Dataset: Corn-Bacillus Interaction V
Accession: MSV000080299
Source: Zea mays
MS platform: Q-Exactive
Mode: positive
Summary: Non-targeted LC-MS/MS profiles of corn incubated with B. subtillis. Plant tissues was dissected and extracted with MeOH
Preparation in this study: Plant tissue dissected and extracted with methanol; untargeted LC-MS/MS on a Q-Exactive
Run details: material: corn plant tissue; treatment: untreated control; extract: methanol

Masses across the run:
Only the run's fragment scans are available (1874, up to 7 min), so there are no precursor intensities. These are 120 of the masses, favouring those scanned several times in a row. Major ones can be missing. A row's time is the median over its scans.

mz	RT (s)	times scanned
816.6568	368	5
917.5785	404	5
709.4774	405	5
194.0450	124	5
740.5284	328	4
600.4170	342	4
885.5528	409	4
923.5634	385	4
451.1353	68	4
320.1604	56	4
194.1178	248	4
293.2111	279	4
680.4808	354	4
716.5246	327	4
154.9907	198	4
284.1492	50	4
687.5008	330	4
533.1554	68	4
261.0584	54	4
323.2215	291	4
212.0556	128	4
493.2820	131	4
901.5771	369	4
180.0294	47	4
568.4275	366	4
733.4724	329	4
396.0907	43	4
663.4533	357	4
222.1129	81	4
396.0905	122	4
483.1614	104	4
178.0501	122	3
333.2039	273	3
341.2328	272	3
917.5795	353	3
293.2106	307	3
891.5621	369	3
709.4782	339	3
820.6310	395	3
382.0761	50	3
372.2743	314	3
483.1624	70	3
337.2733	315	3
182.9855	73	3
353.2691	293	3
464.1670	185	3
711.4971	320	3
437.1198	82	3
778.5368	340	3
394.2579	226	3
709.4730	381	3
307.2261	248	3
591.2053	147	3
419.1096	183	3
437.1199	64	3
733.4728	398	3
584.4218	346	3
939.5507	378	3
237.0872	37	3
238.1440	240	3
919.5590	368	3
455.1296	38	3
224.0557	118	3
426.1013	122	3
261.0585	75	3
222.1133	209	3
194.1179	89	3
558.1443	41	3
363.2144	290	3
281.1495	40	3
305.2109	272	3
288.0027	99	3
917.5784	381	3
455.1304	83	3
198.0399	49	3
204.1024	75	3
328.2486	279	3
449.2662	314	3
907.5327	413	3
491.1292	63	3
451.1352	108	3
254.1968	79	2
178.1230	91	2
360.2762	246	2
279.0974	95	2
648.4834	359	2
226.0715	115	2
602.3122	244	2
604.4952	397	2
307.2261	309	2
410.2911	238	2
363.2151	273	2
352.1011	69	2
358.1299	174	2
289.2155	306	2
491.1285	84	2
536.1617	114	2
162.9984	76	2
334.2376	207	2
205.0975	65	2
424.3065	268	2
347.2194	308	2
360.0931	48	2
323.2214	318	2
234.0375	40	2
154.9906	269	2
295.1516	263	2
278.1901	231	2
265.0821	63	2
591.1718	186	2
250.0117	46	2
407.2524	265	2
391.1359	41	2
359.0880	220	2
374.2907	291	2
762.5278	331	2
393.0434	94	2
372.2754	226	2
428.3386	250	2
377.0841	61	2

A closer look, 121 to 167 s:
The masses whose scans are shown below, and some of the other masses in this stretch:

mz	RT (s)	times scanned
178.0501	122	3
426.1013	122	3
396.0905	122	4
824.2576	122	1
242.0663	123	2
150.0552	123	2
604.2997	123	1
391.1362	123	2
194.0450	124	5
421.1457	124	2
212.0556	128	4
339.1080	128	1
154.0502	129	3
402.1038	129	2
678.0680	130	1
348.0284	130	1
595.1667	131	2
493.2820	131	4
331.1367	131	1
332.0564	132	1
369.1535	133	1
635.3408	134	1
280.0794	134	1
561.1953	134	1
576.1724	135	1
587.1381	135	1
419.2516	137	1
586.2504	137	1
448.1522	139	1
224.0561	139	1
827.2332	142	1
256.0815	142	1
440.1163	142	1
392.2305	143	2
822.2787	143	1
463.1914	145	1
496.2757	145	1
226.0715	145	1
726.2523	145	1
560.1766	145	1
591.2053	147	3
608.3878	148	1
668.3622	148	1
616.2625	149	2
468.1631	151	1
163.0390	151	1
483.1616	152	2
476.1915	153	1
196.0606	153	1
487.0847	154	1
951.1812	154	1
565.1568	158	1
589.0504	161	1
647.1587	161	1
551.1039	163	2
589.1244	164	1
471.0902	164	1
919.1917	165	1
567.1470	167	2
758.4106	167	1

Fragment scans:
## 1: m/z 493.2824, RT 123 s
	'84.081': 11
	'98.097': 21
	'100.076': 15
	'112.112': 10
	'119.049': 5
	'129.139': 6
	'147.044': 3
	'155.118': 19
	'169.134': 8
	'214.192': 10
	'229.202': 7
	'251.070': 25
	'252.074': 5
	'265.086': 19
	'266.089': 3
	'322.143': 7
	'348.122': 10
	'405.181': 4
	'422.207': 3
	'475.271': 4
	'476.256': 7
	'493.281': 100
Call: Likely formula C28H36N4O4 ([M+H]+, ion C28H37N4O4+).
Ranked candidates for C28H36N4O4 [M+H]+:
  O=C1C2c3cc(ccc3OC2c2ccc(O)cc2)C2CC(O)=NCCCN1CCCCNCCCN2, p=28%
  O=C1CC2NCCCNCCCCN(CCCN1)C(=O)C=Cc1ccc(O)c(c1)Oc1ccc2cc1, p=17%
  O=C1CC2NCCCCNCCCN(CCCN1)C(=O)C1c3cc2ccc3OC1c1ccc(O)cc1, p=5%
  O=C1CC2NCCCNCCCCN(CCCN1)C(=O)C1c3c(cccc32)OC1c1ccc(O)cc1, p=4%
  something else, p=46%
Annotated peaks:
  m/z 84.081 C5H10N+
  m/z 98.097 C6H12N+
  m/z 100.076 C5H10NO+
  m/z 112.112 C7H14N+
  m/z 119.049 C8H7O+
  m/z 129.139 C7H17N2+
  m/z 147.044 C9H7O2+
  m/z 155.118 C8H15N2O+
  m/z 169.134 C9H17N2O+
  m/z 214.192 C11H24N3O+
  m/z 229.202 C11H25N4O+
  m/z 251.070 C16H11O3+
  m/z 265.086 C17H13O3+
  m/z 322.143 C20H20NO3+
  m/z 348.122 C21H18NO4+
  m/z 405.181 C24H25N2O4+
  m/z 422.207 C24H28N3O4+
  m/z 475.271 C28H35N4O3+
  m/z 476.256 C28H34N3O4+
  m/z 493.281 C28H37N4O4+ (precursor)

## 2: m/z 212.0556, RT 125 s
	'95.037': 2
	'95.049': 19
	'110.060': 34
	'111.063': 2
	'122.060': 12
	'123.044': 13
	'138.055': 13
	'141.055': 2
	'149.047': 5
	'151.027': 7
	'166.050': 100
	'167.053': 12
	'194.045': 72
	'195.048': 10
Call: Composition C9H10NO5+; not identified further. Class: Benzoxazines.
Annotated peaks:
  m/z 95.049 C6H7O+
  m/z 110.060 C6H8NO+
  m/z 122.060 C7H8NO+
  m/z 123.044 C7H7O2+
  m/z 138.055 C7H8NO2+
  m/z 166.050 C8H8NO3+
  m/z 194.045 C9H8NO4+

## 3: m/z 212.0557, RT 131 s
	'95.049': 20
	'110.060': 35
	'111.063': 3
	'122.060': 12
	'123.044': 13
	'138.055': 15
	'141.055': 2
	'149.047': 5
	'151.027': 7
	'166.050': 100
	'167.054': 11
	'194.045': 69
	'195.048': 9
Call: Composition C9H10NO5+; not identified further. Class: Benzoxazines.
Annotated peaks:
  m/z 95.049 C6H7O+
  m/z 110.060 C6H8NO+
  m/z 122.060 C7H8NO+
  m/z 123.044 C7H7O2+
  m/z 138.055 C7H8NO2+
  m/z 166.050 C8H8NO3+
  m/z 194.045 C9H8NO4+

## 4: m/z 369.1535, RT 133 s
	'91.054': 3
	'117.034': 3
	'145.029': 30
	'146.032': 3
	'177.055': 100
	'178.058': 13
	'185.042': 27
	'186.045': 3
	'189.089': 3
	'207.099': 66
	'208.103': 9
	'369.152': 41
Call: Ion formula probably C16H26NaO8+.
Annotated peaks:
  m/z 145.029 C9H5O2+
  m/z 177.055 C10H9O3+
  m/z 185.042 C6H10NaO5+
  m/z 207.099 C10H16NaO3+
  m/z 369.152 C16H26NaO8+ (precursor)

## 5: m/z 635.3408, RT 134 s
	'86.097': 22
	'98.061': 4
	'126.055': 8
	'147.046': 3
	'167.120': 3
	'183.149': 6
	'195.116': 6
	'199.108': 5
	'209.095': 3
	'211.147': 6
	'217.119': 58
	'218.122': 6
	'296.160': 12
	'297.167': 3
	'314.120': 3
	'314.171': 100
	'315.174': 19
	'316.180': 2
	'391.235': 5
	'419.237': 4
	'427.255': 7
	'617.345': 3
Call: Likely formula C30H46N6O9 ([M+H]+, ion C30H47N6O9+). Class: Polypeptides.
Ranked candidates for C30H46N6O9 [M+H]+:
  CC(C)CC(NC(=O)C1CCCN1C(=O)C1CCC(=O)N1)C(=O)N1CCCC1C(=O)N1CCCC1C(=O)NC(C(=O)O)C(C)O (in silico), p=13%
  CCC(C)C(NC(=O)C1CCCN1C(=O)C1CCC(=O)N1)C(=O)N1CCCC1C(=O)N1CCCC1C(=O)NC(C(=O)O)C(C)O (in silico), p=3%
  something else, p=84%
Annotated peaks:
  m/z 86.097 C5H12N+
  m/z 98.061 C5H8NO+
  m/z 126.055 C6H8NO2+
  m/z 183.149 C10H19N2O+
  m/z 195.116 C15H15+
  m/z 199.108 C9H15N2O3+
  m/z 211.147 C16H19+
  m/z 296.160 C14H22N3O4+
  m/z 314.171 C14H24N3O5+
  m/z 427.255 C20H35N4O6+

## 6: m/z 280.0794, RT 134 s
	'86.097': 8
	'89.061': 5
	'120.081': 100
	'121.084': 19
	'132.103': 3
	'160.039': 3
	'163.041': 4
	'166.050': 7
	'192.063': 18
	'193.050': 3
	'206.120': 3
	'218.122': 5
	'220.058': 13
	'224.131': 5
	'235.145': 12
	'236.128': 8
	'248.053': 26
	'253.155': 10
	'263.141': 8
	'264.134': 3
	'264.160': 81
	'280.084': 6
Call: Ion formula probably C11H15NNaO6+.
Annotated peaks:
  m/z 86.097 C5H12N+
  m/z 89.061 C4H9O2+
  m/z 120.081 C8H10N+
  m/z 166.050 C8H8NO3+
  m/z 192.063 C8H11NNaO3+
  m/z 220.058 C9H11NNaO4+
  m/z 248.053 C10H11NNaO5+

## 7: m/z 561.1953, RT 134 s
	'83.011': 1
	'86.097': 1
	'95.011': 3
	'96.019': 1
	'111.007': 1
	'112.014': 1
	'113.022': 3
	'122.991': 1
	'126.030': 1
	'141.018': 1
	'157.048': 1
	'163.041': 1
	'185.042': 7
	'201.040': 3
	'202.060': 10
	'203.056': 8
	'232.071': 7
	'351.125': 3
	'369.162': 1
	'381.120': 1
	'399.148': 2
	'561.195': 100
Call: [M+Na]+ of C26H34O12; a weak lead is COc1cc(C(OC2OC(CO)C(O)C(O)C2O)C(CO)Oc2ccc(C=CCO)cc2OC)ccc1O or something close to it. Class: Organooxygen compounds.
Ranked candidates for C26H34O12 [M+Na]+:
  COc1cc(C(OC2OC(CO)C(O)C(O)C2O)C(CO)Oc2ccc(C=CCO)cc2OC)ccc1O, p=23%
  COc1ccc(C(OC2OC(CO)C(O)C(O)C2O)C(CO)Oc2ccc(C=CCO)cc2OC)cc1O, p=10%
  Citrusin A, COc1cc(C=CCO)ccc1OC(CO)C(O)c1ccc(OC2OC(CO)C(O)C(O)C2O)c(OC)c1, p=6%
  COc1cc(C(O)C(COC2OC(CO)C(O)C(O)C2O)Oc2ccc(C=CCO)cc2OC)ccc1O, p=5%
  something else, p=56%
Annotated peaks:
  m/z 83.011 C2H4NaO2+
  m/z 95.011 C3H4NaO2+
  m/z 141.018 C6H5O4+
  m/z 185.042 C6H10NaO5+
  m/z 201.040 C8H9O6+
  m/z 202.060 C10H11NaO3+•
  m/z 203.056 C8H11O6+
  m/z 232.071 C11H13NaO4+•
  m/z 351.125 C12H24NaO10+
  m/z 381.120 C18H21O9+
  m/z 561.195 C26H34NaO12+ (precursor)

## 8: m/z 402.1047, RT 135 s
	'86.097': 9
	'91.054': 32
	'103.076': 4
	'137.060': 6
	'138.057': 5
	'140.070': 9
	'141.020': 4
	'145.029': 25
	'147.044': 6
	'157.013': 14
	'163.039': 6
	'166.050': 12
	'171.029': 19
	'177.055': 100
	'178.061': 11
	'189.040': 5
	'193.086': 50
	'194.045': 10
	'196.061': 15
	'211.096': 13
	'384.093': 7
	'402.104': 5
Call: Composition C16H20NO11+; not identified further.
Annotated peaks:
  m/z 86.097 C5H12N+
  m/z 91.054 C7H7+
  m/z 103.076 C5H11O2+
  m/z 137.060 C8H9O2+
  m/z 140.070 C7H10NO2+
  m/z 145.029 C9H5O2+
  m/z 147.044 C9H7O2+
  m/z 157.013 C6H5O5+
  m/z 163.039 C9H7O3+
  m/z 166.050 C8H8NO3+
  m/z 171.029 C7H7O5+
  m/z 177.055 C10H9O3+
  m/z 189.040 C7H9O6+
  m/z 193.086 C11H13O3+
  m/z 194.045 C9H8NO4+
  m/z 196.061 C9H10NO4+
  m/z 211.096 C11H15O4+
  m/z 384.093 C16H18NO10+
  m/z 402.104 C16H20NO11+ (precursor)

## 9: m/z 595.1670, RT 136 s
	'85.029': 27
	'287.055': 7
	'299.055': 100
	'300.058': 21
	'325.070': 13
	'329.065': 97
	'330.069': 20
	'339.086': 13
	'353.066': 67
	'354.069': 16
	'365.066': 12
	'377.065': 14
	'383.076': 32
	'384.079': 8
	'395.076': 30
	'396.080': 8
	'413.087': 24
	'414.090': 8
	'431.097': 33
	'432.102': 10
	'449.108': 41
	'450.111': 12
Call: Composition C27H31O15+; not identified further. Class: Flavonoids.
Annotated peaks:
  m/z 85.029 C4H5O2+
  m/z 287.055 C15H11O6+
  m/z 299.055 C16H11O6+
  m/z 325.070 C18H13O6+
  m/z 329.065 C17H13O7+
  m/z 339.086 C19H15O6+
  m/z 353.066 C19H13O7+
  m/z 383.076 C20H15O8+
  m/z 413.087 C21H17O9+
  m/z 431.097 C21H19O10+
  m/z 449.108 C21H21O11+

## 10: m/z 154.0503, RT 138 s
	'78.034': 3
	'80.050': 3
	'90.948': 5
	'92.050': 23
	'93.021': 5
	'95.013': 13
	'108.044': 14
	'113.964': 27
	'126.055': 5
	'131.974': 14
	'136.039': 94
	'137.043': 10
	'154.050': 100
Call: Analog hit: 2,5-dihydroxybenzoic acid | O=C(O)c1cc(O)ccc1O | [M+H]+ | delta -0.9840 | +HN -O. Formula C7H7NO3, [M+H]+. Most simply O replaced by NH (such as acid to amide), position undetermined. The scaffold is a hypothesis.
Annotated peaks:
  m/z 80.050 C5H6N+
  m/z 108.044 C6H6NO+
  m/z 126.055 C6H8NO2+
  m/z 136.039 C7H6NO2+
  m/z 154.050 C7H8NO3+ (precursor)

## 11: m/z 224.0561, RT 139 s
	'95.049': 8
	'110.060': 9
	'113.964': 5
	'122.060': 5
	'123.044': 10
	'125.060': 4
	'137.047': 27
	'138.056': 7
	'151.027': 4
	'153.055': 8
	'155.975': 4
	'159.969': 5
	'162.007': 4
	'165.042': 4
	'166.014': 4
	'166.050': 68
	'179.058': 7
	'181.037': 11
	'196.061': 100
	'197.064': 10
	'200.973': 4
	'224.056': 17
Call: Composition C10H10NO5+; not identified further.
Ranked candidates:
  6,7-dimethoxy-4H-1,4-benzoxazine-2,3-dione, COc1cc2[nH]c(=O)c(=O)oc2cc1OC as [M+H]+, p=7%
  2,4-Dihydroxy-7,8-dimethoxy-2H-1,4-benzoxazin-3(4H)-one, COc1ccc2c(c1OC)OC(O)C(=O)N2O as [M+H-H2O]+, p=6%
  something else, p=87%
Annotated peaks:
  m/z 95.049 C6H7O+
  m/z 110.060 C6H8NO+
  m/z 122.060 C7H8NO+
  m/z 123.044 C7H7O2+
  m/z 137.047 C7H7NO2+•
  m/z 138.056 C7H8NO2+
  m/z 153.055 C8H9O3+
  m/z 166.050 C8H8NO3+
  m/z 181.037 C8H7NO4+•
  m/z 196.061 C9H10NO4+
  m/z 224.056 C10H10NO5+ (precursor)

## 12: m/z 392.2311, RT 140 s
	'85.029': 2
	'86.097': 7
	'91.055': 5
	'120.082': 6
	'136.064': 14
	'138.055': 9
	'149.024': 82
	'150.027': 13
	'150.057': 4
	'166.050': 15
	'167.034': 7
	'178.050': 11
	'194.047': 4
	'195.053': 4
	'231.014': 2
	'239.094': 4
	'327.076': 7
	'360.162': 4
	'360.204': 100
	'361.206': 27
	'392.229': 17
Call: Losses from the precursor: CH4O to 360.204. Fragments with one fitting formula: 86.097 C5H12N+.

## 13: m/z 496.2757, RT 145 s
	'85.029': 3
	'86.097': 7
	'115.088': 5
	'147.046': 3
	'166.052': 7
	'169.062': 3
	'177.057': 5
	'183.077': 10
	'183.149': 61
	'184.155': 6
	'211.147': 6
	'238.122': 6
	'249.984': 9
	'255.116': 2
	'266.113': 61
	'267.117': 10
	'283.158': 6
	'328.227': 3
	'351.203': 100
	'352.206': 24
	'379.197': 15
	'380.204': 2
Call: Likely formula C23H37N5O7 ([M+H]+, ion C23H38N5O7+). Class: Polypeptides.
Ranked candidates for C23H37N5O7 [M+H]+:
  CCC(C)C(NC(=O)C1CCCN1C(=O)CNC(=O)C1CCC(=O)N1)C(=O)NC(C(=O)O)C(C)C (in silico), p=15%
  CC(C)CC(NC(=O)C1CCCN1C(=O)CNC(=O)C1CCC(=O)N1)C(=O)NC(C(=O)O)C(C)C (in silico), p=4%
  something else, p=81%
Annotated peaks:
  m/z 86.097 C5H12N+
  m/z 183.077 C8H11N2O3+
  m/z 183.149 C10H19N2O+
  m/z 211.147 C16H19+
  m/z 238.122 C16H16NO+
  m/z 266.113 C12H16N3O4+
  m/z 351.203 C17H27N4O4+
  m/z 379.197 C18H27N4O5+

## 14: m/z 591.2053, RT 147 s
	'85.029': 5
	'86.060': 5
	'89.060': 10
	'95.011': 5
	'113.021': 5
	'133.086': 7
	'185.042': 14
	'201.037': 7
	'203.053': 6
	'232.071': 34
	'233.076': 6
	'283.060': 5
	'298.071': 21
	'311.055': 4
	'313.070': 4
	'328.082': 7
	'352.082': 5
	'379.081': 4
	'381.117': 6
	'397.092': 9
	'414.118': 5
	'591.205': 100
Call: Likely formula C27H36O13 ([M+Na]+, ion C27H36NaO13+).
Ranked candidates for C27H36O13 [M+Na]+:
  Guaiacylglycerol beta-sinapyl ether 7-O-glucoside, COc1cc(C(OC2OC(CO)C(O)C(O)C2O)C(CO)Oc2c(OC)cc(C=CCO)cc2OC)ccc1O, p=14%
  Citrusin B, COc1cc(C(O)C(CO)Oc2c(OC)cc(C=CCO)cc2OC)ccc1OC1OC(CO)C(O)C(O)C1O, p=9%
  something else, p=77%
Annotated peaks:
  m/z 85.029 C4H5O2+
  m/z 89.060 C4H9O2+
  m/z 95.011 C3H4NaO2+
  m/z 113.021 C3H6NaO3+
  m/z 133.086 C6H13O3+
  m/z 185.042 C6H10NaO5+
  m/z 201.037 C6H10NaO6+
  m/z 203.053 C6H12NaO6+
  m/z 232.071 C11H13NaO4+•
  m/z 352.082 C16H16O9+•
  m/z 397.092 C19H18NaO8+
  m/z 414.118 C18H22O11+•
  m/z 591.205 C27H36NaO13+ (precursor)

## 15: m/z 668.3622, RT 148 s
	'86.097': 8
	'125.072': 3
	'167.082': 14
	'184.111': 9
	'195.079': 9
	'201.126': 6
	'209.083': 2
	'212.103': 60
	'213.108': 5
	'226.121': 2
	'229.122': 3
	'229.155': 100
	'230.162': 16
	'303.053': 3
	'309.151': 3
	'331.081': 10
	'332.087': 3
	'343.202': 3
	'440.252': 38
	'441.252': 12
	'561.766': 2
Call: Likely formula C30H49N7O10 ([M+H]+, ion C30H50N7O10+). Class: Peptidomimetics.
Annotated peaks:
  m/z 86.097 C5H12N+
  m/z 167.082 C8H11N2O2+
  m/z 212.103 C9H14N3O3+
  m/z 229.155 C11H21N2O3+
  m/z 230.162 C9H20N5O2+

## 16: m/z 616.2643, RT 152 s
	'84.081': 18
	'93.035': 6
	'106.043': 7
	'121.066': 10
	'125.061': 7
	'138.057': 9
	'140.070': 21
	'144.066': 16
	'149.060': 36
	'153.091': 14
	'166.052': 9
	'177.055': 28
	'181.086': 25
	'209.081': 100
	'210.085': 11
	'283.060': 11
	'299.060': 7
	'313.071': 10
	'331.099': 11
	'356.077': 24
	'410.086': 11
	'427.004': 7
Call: Composition C28H42NO14+; not identified further.
Annotated peaks:
  m/z 149.060 C9H9O2+
  m/z 153.091 C9H13O2+
  m/z 177.055 C10H9O3+
  m/z 181.086 C10H13O3+
  m/z 209.081 C11H13O4+
  m/z 283.060 C16H11O5+
  m/z 299.060 C9H15O11+
  m/z 313.071 C17H13O6+
  m/z 331.099 C24H13NO+•
  m/z 410.086 C18H18O11+•

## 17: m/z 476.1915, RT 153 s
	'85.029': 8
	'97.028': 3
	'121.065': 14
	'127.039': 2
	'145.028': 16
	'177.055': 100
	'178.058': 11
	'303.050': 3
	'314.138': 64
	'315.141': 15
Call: Likely formula C24H29NO9 ([M+H]+, ion C24H30NO9+).
Ranked candidates for C24H29NO9 [M+H]+:
  COc1cc(C=CC(=O)NCCc2ccc(O)cc2)ccc1OC1OC(CO)C(O)C(O)C1O, p=47%
  N-feruloyl tyramine-4-O-glucoside, COc1cc(C=CC(=O)NCCc2ccc(OC3OC(CO)C(O)C(O)C3O)cc2)ccc1O, p=30%
  something else, p=23%
Annotated peaks:
  m/z 85.029 C4H5O2+
  m/z 121.065 C8H9O+
  m/z 145.028 C9H5O2+
  m/z 177.055 C10H9O3+
  m/z 314.138 C18H20NO4+

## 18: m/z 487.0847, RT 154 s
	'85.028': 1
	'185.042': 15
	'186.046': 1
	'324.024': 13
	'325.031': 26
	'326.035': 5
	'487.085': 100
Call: Composition C21H20NaO12+; not identified further. Class: Flavonoids.
Annotated peaks:
  m/z 185.042 C6H10NaO5+
  m/z 324.024 C15H9NaO7+•
  m/z 325.031 C15H10NaO7+
  m/z 487.085 C21H20NaO12+ (precursor)

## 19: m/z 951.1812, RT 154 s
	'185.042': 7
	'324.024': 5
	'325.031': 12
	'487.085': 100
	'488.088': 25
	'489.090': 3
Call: Composition C42H40NaO24+; not identified further. Class: Flavonoids.
Annotated peaks:
  m/z 185.042 C6H10NaO5+
  m/z 325.031 C15H10NaO7+

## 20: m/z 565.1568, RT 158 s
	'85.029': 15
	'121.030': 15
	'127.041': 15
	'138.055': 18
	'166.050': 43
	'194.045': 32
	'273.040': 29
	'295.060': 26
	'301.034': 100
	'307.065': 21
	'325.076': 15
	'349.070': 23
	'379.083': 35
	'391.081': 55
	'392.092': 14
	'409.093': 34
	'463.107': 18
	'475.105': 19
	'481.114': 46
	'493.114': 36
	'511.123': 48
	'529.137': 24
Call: Likely formula C26H28O14 ([M+H]+, ion C26H29O14+).
Annotated peaks:
  m/z 85.029 C4H5O2+
  m/z 273.040 C14H9O6+
  m/z 295.060 C17H11O5+
  m/z 301.034 C15H9O7+
  m/z 307.065 C11H15O10+
  m/z 325.076 C11H17O11+
  m/z 463.107 C18H23O14+
  m/z 475.105 C26H19O9+
  m/z 481.114 C25H21O10+
  m/z 493.114 C26H21O10+
  m/z 511.123 C26H23O11+
  m/z 529.137 C26H25O12+

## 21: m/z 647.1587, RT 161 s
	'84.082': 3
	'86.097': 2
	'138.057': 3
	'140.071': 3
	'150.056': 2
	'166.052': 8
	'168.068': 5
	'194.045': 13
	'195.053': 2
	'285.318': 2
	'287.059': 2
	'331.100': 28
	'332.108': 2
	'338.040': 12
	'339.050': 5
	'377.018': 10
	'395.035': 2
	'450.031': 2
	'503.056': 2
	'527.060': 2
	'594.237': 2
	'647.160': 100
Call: [M+Na]+ of C28H32O16: isorhamnetin-3-O-rutinoside, COc1cc(-c2oc3cc(O)cc(O)c3c(=O)c2OC2OC(COC3OC(C)C(O)C(O)C3O)C(O)C(O)C2O)ccc1O, or an isomer much like it. Class: Flavonoids.
Ranked candidates for C28H32O16 [M+Na]+:
  isorhamnetin-3-O-rutinoside, COc1cc(-c2oc3cc(O)cc(O)c3c(=O)c2OC2OC(COC3OC(C)C(O)C(O)C3O)C(O)C(O)C2O)ccc1O, p=10%
  Isorhamnetin 3-O-neohesperidoside, COc1cc(-c2oc3cc(O)cc(O)c3c(=O)c2OC2OC(CO)C(O)C(O)C2OC2OC(C)C(O)C(O)C2O)ccc1O, p=6%
  Tamarixetin 3-robinobioside, COc1ccc(-c2oc3cc(O)cc(O)c3c(=O)c2OC2OC(COC3OC(C)C(O)C(O)C3O)C(O)C(O)C2O)cc1O, p=5%
  7-O-Methylrutin, COc1cc(O)c2c(=O)c(OC3OC(COC4OC(C)C(O)C(O)C4O)C(O)C(O)C3O)c(-c3ccc(O)c(O)c3)oc2c1, p=3%
  something else, p=76%
Annotated peaks:
  m/z 331.100 C12H20NaO9+
  m/z 338.040 C16H11NaO7+•
  m/z 339.050 C18H11O7+
  m/z 395.035 C18H12NaO9+
  m/z 647.160 C28H32NaO16+ (precursor)

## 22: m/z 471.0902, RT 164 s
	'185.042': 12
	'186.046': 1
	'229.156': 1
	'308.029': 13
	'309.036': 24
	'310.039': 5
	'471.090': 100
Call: Likely Kaempferol-3-O-glucoside, O=c1c(OC2OC(CO)C(O)C(O)C2O)c(-c2ccc(O)cc2)oc2cc(O)cc(O)c12 or a close isomer (C21H20O11, [M+Na]+). Class: Flavonoids.
Annotated peaks:
  m/z 185.042 C6H10NaO5+
  m/z 308.029 C15H9NaO6+•
  m/z 309.036 C15H10NaO6+
  m/z 471.090 C21H20NaO11+ (precursor)

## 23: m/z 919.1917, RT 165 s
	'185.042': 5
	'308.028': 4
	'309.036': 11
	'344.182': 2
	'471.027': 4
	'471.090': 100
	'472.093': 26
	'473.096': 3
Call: Comes out with scan 22, and the two masses fit one molecule, C21H20O11, as [M+Na]+ there and [2M+Na]+ here. The ion is then C42H40NaO22+.
Annotated peaks:
  m/z 185.042 C6H10NaO5+
  m/z 309.036 C15H10NaO6+

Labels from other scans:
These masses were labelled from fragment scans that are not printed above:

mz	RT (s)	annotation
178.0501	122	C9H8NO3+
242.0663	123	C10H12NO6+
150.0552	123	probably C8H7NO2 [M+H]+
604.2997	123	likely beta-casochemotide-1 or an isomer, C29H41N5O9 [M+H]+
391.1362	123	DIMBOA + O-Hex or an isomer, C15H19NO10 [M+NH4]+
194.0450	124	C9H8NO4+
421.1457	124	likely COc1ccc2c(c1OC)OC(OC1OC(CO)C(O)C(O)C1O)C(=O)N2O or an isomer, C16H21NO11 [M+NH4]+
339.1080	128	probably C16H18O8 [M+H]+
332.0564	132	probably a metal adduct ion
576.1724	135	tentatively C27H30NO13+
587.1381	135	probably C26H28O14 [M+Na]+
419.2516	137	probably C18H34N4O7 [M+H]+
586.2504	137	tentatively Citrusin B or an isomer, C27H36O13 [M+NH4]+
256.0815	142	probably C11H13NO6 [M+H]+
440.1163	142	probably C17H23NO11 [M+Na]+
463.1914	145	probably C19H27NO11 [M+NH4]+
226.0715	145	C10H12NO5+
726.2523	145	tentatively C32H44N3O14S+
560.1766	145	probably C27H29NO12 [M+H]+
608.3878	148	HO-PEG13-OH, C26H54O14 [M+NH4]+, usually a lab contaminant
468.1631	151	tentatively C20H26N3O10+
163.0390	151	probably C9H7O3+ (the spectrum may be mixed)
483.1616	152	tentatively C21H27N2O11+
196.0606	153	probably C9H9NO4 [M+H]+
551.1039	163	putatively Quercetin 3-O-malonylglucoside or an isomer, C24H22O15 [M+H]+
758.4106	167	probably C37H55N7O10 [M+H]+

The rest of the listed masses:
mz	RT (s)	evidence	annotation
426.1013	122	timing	probably [M+Na]+ of the molecule that gives 421.1457 (C16H21NO11)
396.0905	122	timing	probably [M+Na]+ of the molecule that gives 391.1362 (DIMBOA + O-Hex or an isomer)
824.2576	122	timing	probably [2M+NH4]+ of the molecule that gives 421.1457 (C16H21NO11)
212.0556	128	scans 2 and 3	C9H10NO5+
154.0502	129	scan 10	probably C7H7NO3 [M+H]+
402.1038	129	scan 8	C16H20NO11+
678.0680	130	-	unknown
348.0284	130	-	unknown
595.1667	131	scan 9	C27H31O15+
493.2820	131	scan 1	probably C28H36N4O4 [M+H]+
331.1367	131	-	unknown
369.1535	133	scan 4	tentatively C16H26NaO8+
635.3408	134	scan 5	probably C30H46N6O9 [M+H]+
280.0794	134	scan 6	tentatively C11H15NNaO6+
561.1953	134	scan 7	tentatively COc1cc(C(OC2OC(CO)C(O)C(O)C2O)C(CO)Oc2ccc(C=CCO)cc2OC)ccc1O or an isomer, C26H34O12 [M+Na]+
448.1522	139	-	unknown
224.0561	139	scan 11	C10H10NO5+
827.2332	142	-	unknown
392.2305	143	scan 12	unknown
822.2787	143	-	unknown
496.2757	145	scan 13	probably C23H37N5O7 [M+H]+
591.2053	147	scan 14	probably C27H36O13 [M+Na]+
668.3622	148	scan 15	probably C30H49N7O10 [M+H]+
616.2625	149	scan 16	C28H42NO14+
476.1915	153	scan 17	probably C24H29NO9 [M+H]+
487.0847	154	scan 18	C21H20NaO12+
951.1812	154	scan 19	C42H40NaO24+
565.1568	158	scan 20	probably C26H28O14 [M+H]+
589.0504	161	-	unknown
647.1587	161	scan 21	isorhamnetin-3-O-rutinoside or an isomer, C28H32O16 [M+Na]+
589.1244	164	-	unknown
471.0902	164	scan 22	likely Kaempferol-3-O-glucoside or an isomer, C21H20O11 [M+Na]+
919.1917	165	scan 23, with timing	probably [2M+Na]+ of the molecule that gives 471.0902 (likely Kaempferol-3-O-glucoside or an isomer)
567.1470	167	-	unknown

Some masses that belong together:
- At 123 s, 2 masses probably come from one molecule, DIMBOA + O-Hex or an isomer (C15H19NO10): 391.1362 [M+NH4]+ and 396.0905 [M+Na]+.
- At 124 s, 3 masses probably come from one molecule, likely COc1ccc2c(c1OC)OC(OC1OC(CO)C(O)C(O)C1O)C(=O)N2O or an isomer (C16H21NO11): 421.1457 [M+NH4]+, 426.1013 [M+Na]+ and 824.2576 [2M+NH4]+.
- At 164 s, 2 masses probably come from one molecule, likely Kaempferol-3-O-glucoside or an isomer (C21H20O11): 471.0902 [M+Na]+ and 919.1917 [2M+Na]+.